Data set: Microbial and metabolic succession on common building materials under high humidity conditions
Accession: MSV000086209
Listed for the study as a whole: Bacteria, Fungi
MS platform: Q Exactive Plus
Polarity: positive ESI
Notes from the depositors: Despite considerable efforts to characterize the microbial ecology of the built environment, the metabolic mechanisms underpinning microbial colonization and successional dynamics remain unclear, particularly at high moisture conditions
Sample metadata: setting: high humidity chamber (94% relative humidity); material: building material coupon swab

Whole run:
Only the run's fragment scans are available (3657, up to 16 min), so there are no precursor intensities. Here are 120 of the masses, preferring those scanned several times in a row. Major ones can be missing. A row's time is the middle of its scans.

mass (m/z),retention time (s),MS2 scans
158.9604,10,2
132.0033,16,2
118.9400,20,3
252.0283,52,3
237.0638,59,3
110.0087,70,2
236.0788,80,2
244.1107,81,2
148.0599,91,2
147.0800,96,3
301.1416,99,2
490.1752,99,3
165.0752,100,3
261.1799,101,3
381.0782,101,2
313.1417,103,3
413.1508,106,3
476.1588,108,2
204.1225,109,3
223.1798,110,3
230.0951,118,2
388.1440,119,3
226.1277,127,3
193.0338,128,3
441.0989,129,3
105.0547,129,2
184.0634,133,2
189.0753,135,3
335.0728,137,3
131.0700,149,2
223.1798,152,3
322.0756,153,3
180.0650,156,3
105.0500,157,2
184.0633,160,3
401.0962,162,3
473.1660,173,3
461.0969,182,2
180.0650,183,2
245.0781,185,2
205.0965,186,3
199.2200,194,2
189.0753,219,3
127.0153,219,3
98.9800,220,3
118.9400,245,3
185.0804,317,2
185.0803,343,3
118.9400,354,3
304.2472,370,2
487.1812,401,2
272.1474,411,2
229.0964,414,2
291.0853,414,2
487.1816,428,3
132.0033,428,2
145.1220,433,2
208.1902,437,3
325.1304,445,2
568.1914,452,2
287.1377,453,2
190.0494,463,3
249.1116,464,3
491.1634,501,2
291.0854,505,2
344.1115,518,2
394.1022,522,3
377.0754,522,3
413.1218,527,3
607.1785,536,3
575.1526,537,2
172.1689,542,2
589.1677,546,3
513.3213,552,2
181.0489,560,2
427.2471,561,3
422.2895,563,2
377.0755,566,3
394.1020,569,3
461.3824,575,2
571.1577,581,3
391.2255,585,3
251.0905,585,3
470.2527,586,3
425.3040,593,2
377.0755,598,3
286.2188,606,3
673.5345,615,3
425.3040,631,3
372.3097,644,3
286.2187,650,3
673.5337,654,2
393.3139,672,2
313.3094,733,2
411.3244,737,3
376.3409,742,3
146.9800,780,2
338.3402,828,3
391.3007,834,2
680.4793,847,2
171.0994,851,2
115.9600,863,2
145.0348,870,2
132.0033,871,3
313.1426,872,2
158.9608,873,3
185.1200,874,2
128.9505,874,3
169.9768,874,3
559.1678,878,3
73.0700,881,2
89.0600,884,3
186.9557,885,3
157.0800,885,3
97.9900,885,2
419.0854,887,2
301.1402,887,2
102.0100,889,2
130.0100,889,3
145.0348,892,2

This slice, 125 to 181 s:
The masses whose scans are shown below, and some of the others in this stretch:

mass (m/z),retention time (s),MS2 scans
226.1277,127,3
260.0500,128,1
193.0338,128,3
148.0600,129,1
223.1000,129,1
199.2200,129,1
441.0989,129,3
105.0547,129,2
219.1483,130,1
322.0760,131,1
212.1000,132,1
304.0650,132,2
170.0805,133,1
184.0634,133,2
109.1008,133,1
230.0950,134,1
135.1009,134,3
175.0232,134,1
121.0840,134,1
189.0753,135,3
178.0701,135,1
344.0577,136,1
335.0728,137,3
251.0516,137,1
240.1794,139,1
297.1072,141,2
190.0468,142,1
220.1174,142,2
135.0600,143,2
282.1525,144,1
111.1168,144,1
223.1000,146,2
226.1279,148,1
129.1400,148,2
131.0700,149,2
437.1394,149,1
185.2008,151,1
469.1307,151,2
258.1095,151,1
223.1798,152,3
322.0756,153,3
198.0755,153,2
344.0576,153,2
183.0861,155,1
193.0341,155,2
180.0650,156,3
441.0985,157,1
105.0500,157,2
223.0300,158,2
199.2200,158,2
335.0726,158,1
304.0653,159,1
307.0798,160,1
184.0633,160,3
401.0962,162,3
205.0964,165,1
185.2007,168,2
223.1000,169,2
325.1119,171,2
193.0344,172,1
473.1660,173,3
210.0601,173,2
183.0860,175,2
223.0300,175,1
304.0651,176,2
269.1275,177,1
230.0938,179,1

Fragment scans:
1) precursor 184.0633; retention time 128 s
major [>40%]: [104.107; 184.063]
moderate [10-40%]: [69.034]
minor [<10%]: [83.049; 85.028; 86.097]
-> Tentative composition C5H14NO4S+. Likely class: Organic sulfuric acids and derivatives.
Peak formulas, by exact mass: 69.034 C4H5O+; 86.097 C5H12N+ (loss of H2O4S); 104.107 C5H14NO+ (loss of SO3); 184.063 C5H14NO4S+ (precursor)

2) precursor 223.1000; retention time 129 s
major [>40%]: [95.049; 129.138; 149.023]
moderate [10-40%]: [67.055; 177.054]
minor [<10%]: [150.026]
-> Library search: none. Formula: undetermined. Fragments with one fitting formula: 67.055 C5H7+.

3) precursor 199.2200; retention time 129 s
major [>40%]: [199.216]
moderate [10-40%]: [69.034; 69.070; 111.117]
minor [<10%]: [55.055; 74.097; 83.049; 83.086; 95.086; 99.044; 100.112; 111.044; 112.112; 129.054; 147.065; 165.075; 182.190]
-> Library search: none. Formula: undetermined.

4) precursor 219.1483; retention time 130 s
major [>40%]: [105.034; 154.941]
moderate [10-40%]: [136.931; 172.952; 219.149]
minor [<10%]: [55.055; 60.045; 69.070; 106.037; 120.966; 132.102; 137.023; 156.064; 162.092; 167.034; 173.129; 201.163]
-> Likely formula C13H18N2O ([M+H]+, ion C13H19N2O+). Likely class: Benzene and substituted derivatives.
Structure candidates for C13H18N2O [M+H]+, most likely first: (3,5-dimethylpiperazin-1-yl)-phenylmethanone, CC1CN(C(=O)c2ccccc2)CC(C)N1 (0.07); (2,5-dimethylpiperazin-1-yl)-phenylmethanone, CC1CN(C(=O)c2ccccc2)C(C)CN1 (0.04); not listed (0.89)
Peak formulas, by exact mass: 60.045 C2H6NO+; 69.070 C5H9+; 105.034 C7H5O+; 162.092 C10H12NO+ (loss of C3H7N); 219.149 C13H19N2O+ (precursor)

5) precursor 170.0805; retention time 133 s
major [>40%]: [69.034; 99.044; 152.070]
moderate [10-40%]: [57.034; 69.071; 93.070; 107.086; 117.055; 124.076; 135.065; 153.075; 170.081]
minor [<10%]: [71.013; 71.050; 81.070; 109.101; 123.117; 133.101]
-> Likely formula C8H11NO3 ([M+H]+, ion C8H12NO3+).
Peak formulas, by exact mass: 57.034 C3H5O+; 69.034 C4H5O+; 69.071 C5H9+; 71.013 C3H3O2+ (loss of C5H9NO); 71.050 C4H7O+ (loss of C4H5NO2); 81.070 C6H9+ (loss of C2H3NO3); 93.070 C7H9+ (loss of CH3NO3); 99.044 C5H7O2+ (loss of C3H5NO); 117.055 C5H9O3+ (loss of C3H3N); 124.076 C7H10NO+ (loss of CH2O2); 152.070 C8H10NO2+ (loss of H2O); 170.081 C8H12NO3+ (precursor)

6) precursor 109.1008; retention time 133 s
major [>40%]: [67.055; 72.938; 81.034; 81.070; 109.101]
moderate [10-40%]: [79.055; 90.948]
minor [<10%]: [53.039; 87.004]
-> Composition C8H13+; not identified further. Another ion of the same compound would help confirm this.
Peak formulas, by exact mass: 53.039 C4H5+ (loss of C4H8); 67.055 C5H7+ (loss of C3H6); 79.055 C6H7+ (loss of C2H6); 81.070 C6H9+ (loss of C2H4); 109.101 C8H13+ (precursor)

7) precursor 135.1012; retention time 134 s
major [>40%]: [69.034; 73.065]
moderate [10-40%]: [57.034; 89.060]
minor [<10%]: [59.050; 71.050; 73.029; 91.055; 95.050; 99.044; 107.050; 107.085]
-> [M+H]+ of C6H14O3, probably 2-(2-Ethoxyethoxy)ethanol, CCOCCOCCO. Likely class: Organooxygen compounds.
Structure candidates for C6H14O3 [M+H]+, most likely first: 2-(2-Ethoxyethoxy)ethanol, CCOCCOCCO (0.77); not listed (0.23)
Peak formulas, by exact mass: 57.034 C3H5O+; 59.050 C3H7O+ (loss of C3H8O2); 69.034 C4H5O+; 71.050 C4H7O+; 73.065 C4H9O+ (loss of C2H6O2); 89.060 C4H9O2+ (loss of C2H6O)

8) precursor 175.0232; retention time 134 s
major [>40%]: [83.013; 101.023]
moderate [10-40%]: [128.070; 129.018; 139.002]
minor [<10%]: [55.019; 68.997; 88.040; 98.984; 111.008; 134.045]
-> Composition C6H7O6+; not identified further.
Peak formulas, by exact mass: 55.019 C3H3O+; 68.997 C3HO2+; 83.013 C4H3O2+ (loss of C2H4O4); 101.023 C4H5O3+ (loss of C2H2O3); 111.008 C5H3O3+ (loss of CH2O2 + H2O); 129.018 C5H5O4+ (loss of CH2O2)

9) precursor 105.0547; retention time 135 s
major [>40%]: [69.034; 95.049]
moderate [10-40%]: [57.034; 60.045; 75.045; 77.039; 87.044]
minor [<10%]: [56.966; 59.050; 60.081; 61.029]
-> Likely formula C4H8O3 ([M+H]+, ion C4H9O3+).
Peak formulas, by exact mass: 57.034 C3H5O+ (loss of CH4O2); 59.050 C3H7O+ (loss of CH2O2); 69.034 C4H5O+ (loss of 2 H2O); 75.045 C3H7O2+ (loss of CH2O); 87.044 C4H7O2+ (loss of H2O)

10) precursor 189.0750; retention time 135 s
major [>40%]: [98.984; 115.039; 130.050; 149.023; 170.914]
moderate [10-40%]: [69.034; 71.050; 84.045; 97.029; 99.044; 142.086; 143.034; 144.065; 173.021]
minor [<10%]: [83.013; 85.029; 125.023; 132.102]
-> Composition C8H13O5+; not identified further. This scan alone may not settle the call. Some main peaks are unassigned, so the spectrum may be mixed.

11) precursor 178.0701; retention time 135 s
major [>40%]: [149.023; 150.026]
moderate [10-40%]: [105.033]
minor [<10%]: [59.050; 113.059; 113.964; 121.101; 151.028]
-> Tentative composition C6H12NO5+. Some main peaks are unassigned, so the spectrum may be mixed.

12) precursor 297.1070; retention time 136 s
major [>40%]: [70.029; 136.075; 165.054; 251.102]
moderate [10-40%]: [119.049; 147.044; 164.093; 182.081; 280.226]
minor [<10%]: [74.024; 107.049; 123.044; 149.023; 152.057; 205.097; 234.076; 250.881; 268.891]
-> [M+H]+ of C13H16N2O6; best candidate, uncertain: NC(CC(=O)NC(Cc1ccc(O)cc1)C(=O)O)C(=O)O.
Structure candidates for C13H16N2O6 [M+H]+, most likely first: NC(CC(=O)NC(Cc1ccc(O)cc1)C(=O)O)C(=O)O (0.60); Aspartyltyrosine, NC(CC(=O)O)C(=O)NC(Cc1ccc(O)cc1)C(=O)O (0.09); not listed (0.31)
Peak formulas, by exact mass: 70.029 C3H4NO+; 119.049 C8H7O+; 123.044 C7H7O2+; 136.075 C8H10NO+; 147.044 C9H7O2+; 149.023 C8H5O3+; 165.054 C9H9O3+; 182.081 C9H12NO3+; 205.097 C11H13N2O2+ (loss of C2H4O4); 234.076 C12H12NO4+ (loss of CH5NO2); 251.102 C12H15N2O4+ (loss of CH2O2)

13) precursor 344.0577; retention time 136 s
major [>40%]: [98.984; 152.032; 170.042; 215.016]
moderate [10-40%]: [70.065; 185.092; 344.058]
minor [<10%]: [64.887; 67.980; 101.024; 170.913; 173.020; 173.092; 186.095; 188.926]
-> Likely formula C11H15NO10 ([M+Na]+, ion C11H15NNaO10+). Likely class: Carboxylic acids and derivatives.
Structure candidates for C11H15NO10 [M+Na]+, most likely first: NC(CCC(=O)OC(CC(=O)O)(CC(=O)O)C(=O)O)C(=O)O (0.07); NC(CCC(=O)OC(C(=O)O)C(CC(=O)O)C(=O)O)C(=O)O (0.03); O=C(O)CCC(NC(=O)C(O)(CC(=O)O)CC(=O)O)C(=O)O (0.03); O=C(O)CCC(NC(=O)CC(O)(CC(=O)O)C(=O)O)C(=O)O (0.03); not listed (0.84)
Peak formulas, by exact mass: 70.065 C4H8N+; 101.024 C4H5O3+; 152.032 C5H7NNaO3+; 170.042 C5H9NNaO4+; 173.020 C8H6NaO3+; 215.016 C6H8NaO7+; 344.058 C11H15NNaO10+ (precursor)

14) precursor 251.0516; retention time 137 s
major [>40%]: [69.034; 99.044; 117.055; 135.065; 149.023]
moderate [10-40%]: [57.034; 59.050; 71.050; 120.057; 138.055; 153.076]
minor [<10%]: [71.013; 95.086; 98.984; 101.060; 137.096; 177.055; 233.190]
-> Composition C5H16O9P+; not identified further. Another ion of the same compound would help confirm this.
Peak formulas, by exact mass: 57.034 C3H5O+; 59.050 C3H7O+; 69.034 C4H5O+; 71.013 C3H3O2+; 71.050 C4H7O+; 98.984 H4O4P+; 99.044 C5H7O2+; 117.055 C5H9O3+; 135.065 C5H11O4+; 153.076 C5H13O5+ (loss of H3PO4)

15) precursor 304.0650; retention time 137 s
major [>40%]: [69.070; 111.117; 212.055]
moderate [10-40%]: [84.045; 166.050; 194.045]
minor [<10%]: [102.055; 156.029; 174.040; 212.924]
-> Tentative composition C11H14NO9+.
Peak formulas, by exact mass: 69.070 C5H9+; 84.045 C4H6NO+; 166.050 C8H8NO3+; 194.045 C9H8NO4+; 212.055 C9H10NO5+ (loss of C2H4O4)

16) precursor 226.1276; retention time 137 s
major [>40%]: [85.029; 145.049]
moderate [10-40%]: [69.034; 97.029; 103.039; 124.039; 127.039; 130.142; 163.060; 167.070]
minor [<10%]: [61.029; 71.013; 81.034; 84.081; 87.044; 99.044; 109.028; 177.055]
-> [M+NH4]+ of C8H16O6; a weak lead is Eleutheroside C, CCOC1OC(CO)C(O)C(O)C1O or something close to it. Likely class: Organooxygen compounds.
Peak formulas, by exact mass: 61.029 C2H5O2+; 69.034 C4H5O+; 71.013 C3H3O2+; 81.034 C5H5O+; 85.029 C4H5O2+; 87.044 C4H7O2+; 97.029 C5H5O2+; 99.044 C5H7O2+; 103.039 C4H7O3+; 109.028 C6H5O2+; 127.039 C6H7O3+; 145.049 C6H9O4+; 163.060 C6H11O5+

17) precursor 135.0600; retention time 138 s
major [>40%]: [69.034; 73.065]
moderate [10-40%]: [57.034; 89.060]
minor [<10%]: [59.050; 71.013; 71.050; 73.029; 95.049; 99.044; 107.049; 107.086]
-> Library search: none. Formula: undetermined. Fragments with one fitting formula: 73.065 C4H9O+, 71.050 C4H7O+, 59.050 C3H7O+, 57.034 C3H5O+.

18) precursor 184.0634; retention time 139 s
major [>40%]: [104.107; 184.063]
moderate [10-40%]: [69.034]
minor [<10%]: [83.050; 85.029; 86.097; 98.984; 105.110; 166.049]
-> [M+H]+ of C5H13NO4S; best candidate, uncertain: choline sulfate, C[N+](C)(C)CCOS(=O)(=O)[O-]. Likely class: Organic sulfuric acids and derivatives. This scan alone may not settle the call.
Structure candidates for C5H13NO4S [M+H]+, most likely first: choline sulfate, C[N+](C)(C)CCOS(=O)(=O)[O-] (0.66); not listed (0.34)
Peak formulas, by exact mass: 69.034 C4H5O+; 83.050 C5H7O+; 86.097 C5H12N+ (loss of H2O4S); 104.107 C5H14NO+ (loss of SO3); 184.063 C5H14NO4S+ (precursor)

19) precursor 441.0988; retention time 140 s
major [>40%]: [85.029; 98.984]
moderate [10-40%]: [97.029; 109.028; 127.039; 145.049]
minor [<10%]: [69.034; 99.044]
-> Likely formula C12H25O15P ([M+H]+, ion C12H26O15P+).
Peak formulas, by exact mass: 69.034 C4H5O+; 85.029 C4H5O2+; 97.029 C5H5O2+; 98.984 H4O4P+; 99.044 C5H7O2+; 109.028 C6H5O2+; 127.039 C6H7O3+; 145.049 C6H9O4+

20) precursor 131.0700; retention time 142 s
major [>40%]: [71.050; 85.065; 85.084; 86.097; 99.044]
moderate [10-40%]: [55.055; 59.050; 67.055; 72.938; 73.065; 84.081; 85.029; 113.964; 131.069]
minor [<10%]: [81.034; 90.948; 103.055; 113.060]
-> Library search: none. Formula: undetermined. Neutral losses: CH4O to 99.044, CH2O2 to 85.065, C2H4O2 to 71.050, CH2O2 + H2O to 67.055. Fragments with one fitting formula: 113.060 C6H9O2+, 99.044 C5H7O2+, 85.065 C5H9O+, 85.029 C4H5O2+, 73.065 C4H9O+, 71.050 C4H7O+, 67.055 C5H7+, 59.050 C3H7O+, 55.055 C4H7+.

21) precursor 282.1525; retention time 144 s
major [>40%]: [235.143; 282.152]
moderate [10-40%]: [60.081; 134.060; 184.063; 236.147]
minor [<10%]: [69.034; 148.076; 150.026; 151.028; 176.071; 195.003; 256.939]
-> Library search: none. Formula: undetermined. Fragments with one fitting formula: 69.034 C4H5O+, 60.081 C3H10N+.

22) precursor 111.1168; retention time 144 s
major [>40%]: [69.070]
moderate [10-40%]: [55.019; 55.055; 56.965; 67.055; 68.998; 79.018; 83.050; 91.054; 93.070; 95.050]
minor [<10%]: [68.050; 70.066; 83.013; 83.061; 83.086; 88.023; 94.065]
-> Tentative composition C8H15+.

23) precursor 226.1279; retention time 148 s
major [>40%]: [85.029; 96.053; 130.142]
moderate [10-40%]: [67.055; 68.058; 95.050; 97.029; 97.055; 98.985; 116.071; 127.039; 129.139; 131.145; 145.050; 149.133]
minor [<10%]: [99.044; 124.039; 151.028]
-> Likely formula C8H16O6 ([M+NH4]+, ion C8H20NO6+). Likely class: Organooxygen compounds.
Structure candidates for C8H16O6 [M+NH4]+, most likely first: Eleutheroside C, CCOC1OC(CO)C(O)C(O)C1O (0.22); not listed (0.78)
Peak formulas, by exact mass: 67.055 C5H7+; 85.029 C4H5O2+; 95.050 C6H7O+; 97.029 C5H5O2+; 99.044 C5H7O2+; 127.039 C6H7O3+; 145.050 C6H9O4+

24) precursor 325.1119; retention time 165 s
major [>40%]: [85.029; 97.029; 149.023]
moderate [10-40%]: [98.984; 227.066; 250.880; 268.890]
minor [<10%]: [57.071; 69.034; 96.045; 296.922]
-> Tentative composition C12H21O10+.
Structure candidates for C12H20O10 [M+H]+, most likely first: OCC1OC(OC2(CO)OC3COC2C3O)C(O)C(O)C1O (0.09); bis-fructose 2',1:2,1'-dianhydride, OCC1OC2(COC3(CO2)OC(CO)C(O)C3O)C(O)C1O (0.06); Difructose anhydride III, OCC1OC2(COC3(CO)OC(CO)C(O)C3O2)C(O)C1O (0.04); not listed (0.81)
Peak formulas, by exact mass: 57.071 C4H9+; 69.034 C4H5O+; 85.029 C4H5O2+; 97.029 C5H5O2+; 149.023 C8H5O3+

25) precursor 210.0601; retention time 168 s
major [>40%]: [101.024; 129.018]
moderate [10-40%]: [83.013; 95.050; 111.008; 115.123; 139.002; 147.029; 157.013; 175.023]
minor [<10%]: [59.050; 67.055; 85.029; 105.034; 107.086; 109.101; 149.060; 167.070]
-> Likely formula C6H8O7 ([M+NH4]+, ion C6H12NO7+).
Structure candidates for C6H8O7 [M+NH4]+, most likely first: 4,5-dehydro-glucuronic acid, O=C(O)C1=C(O)C(O)C(O)C(O)O1 (0.08); Citric acid, O=C(O)CC(O)(CC(=O)O)C(=O)O (0.07); 5-dehydro-4-deoxy-glucaric acid, O=C(O)C(=O)CC(O)C(O)C(=O)O (0.06); Isocitric acid, O=C(O)CC(C(=O)O)C(O)C(=O)O (0.06); Glucaro-1,4-lactone, O=C1OC(C(O)C(=O)O)C(O)C1O (0.03); not listed (0.70)
Peak formulas, by exact mass: 59.050 C3H7O+; 67.055 C5H7+; 83.013 C4H3O2+; 85.029 C4H5O2+; 101.024 C4H5O3+; 111.008 C5H3O3+; 129.018 C5H5O4+; 147.029 C5H7O5+ (loss of CH5NO2); 157.013 C6H5O5+ (loss of 2 H2O + NH3); 175.023 C6H7O6+ (loss of H2O + NH3)

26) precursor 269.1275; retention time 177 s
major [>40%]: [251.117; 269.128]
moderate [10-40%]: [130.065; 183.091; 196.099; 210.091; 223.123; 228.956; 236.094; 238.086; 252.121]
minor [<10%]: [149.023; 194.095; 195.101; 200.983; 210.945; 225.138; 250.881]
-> Composition C16H17N2O2+; not identified further.
Peak formulas, by exact mass: 130.065 C9H8N+; 183.091 C12H11N2+ (loss of C4H6O2); 194.095 C14H12N+ (loss of C2H5NO2); 196.099 C13H12N2+•; 210.091 C14H12NO+ (loss of C2H5NO); 223.123 C15H15N2+ (loss of CH2O2); 236.094 C15H12N2O+•; 238.086 C15H12NO2+ (loss of CH5N); 251.117 C16H15N2O+ (loss of H2O); 269.128 C16H17N2O2+ (precursor)

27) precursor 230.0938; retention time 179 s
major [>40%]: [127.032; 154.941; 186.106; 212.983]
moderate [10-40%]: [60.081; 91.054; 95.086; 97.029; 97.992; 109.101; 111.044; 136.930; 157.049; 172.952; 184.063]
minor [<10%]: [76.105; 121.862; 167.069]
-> Tentative composition C9H16N3O2S+. This scan alone may not settle the call.
Peak formulas, by exact mass: 60.081 C3H10N+; 91.054 C7H7+; 95.086 C7H11+; 97.029 C5H5O2+; 97.992 C3H2N2S+•; 109.101 C8H13+; 111.044 C6H7O2+; 127.032 C5H7N2S+; 186.106 C8H16N3S+ (loss of CO2)

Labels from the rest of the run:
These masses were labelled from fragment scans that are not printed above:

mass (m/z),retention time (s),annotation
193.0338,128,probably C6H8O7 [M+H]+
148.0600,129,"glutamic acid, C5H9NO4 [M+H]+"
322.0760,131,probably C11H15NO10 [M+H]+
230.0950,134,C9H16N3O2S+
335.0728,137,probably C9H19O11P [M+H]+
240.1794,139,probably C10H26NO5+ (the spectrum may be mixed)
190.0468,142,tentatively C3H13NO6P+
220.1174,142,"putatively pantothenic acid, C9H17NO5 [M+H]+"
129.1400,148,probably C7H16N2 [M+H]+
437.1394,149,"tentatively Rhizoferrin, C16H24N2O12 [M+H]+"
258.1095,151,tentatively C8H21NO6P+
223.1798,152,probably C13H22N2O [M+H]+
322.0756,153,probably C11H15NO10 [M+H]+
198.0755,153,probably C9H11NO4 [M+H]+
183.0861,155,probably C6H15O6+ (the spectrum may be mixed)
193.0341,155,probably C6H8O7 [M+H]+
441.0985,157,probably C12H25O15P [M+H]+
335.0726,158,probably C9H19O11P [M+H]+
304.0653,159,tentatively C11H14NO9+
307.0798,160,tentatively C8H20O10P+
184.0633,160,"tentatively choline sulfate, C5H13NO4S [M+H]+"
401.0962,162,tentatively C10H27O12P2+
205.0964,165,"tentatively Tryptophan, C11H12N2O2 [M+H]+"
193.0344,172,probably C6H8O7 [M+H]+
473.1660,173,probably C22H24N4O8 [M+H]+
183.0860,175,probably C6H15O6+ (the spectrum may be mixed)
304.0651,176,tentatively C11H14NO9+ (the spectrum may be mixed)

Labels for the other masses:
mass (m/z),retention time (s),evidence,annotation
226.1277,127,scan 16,"tentatively Eleutheroside C or an isomer, C8H16O6 [M+NH4]+"
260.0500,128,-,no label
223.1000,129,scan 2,no label
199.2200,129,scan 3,no label
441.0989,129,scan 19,probably C12H25O15P [M+H]+
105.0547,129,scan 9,probably C4H8O3 [M+H]+
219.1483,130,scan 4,probably C13H18N2O [M+H]+
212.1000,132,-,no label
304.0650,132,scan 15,tentatively C11H14NO9+
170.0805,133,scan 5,probably C8H11NO3 [M+H]+
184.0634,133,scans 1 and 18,"tentatively choline sulfate, C5H13NO4S [M+H]+"
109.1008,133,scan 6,probably C8H13+
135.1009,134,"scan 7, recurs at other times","likely 2-(2-Ethoxyethoxy)ethanol, C6H14O3 [M+H]+, usually a lab contaminant (perhaps background, or a peak's tail)"
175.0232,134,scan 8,C6H7O6+
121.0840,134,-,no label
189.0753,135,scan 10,probably C8H13O5+ (the spectrum may be mixed)
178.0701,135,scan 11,tentatively C6H12NO5+ (the spectrum may be mixed)
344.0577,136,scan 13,probably C11H15NO10 [M+Na]+
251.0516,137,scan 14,probably C5H16O9P+
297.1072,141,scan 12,"tentatively NC(CC(=O)NC(Cc1ccc(O)cc1)C(=O)O)C(=O)O, C13H16N2O6 [M+H]+"
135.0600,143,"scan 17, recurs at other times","no label (perhaps background, or a peak's tail)"
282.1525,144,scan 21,no label
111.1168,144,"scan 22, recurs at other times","tentatively C8H15+ (perhaps background, or a peak's tail)"
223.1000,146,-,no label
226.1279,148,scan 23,probably C8H16O6 [M+NH4]+
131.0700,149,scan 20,no label
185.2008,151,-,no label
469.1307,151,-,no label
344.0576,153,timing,probably [M+Na]+ of the molecule that gives 322.0756 (C11H15NO10)
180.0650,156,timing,probably [M+H-H2O]+ of the molecule that gives 198.0755 (C9H11NO4)
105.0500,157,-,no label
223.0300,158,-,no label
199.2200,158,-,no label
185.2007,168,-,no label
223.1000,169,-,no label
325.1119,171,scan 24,tentatively C12H21O10+
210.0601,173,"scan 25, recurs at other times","probably C6H8O7 [M+NH4]+ (perhaps background, or a peak's tail)"
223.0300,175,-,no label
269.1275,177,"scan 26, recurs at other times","C16H17N2O2+ (perhaps background, or a peak's tail)"
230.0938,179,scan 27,tentatively C9H16N3O2S+

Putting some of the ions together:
- At 153 s, 2 masses probably come from one molecule, C11H15NO10: 322.0756 [M+H]+ and 344.0576 [M+Na]+.
- At 153 s, 2 masses probably come from one molecule, C9H11NO4: 198.0755 [M+H]+ and 180.0650 [M+H-H2O]+.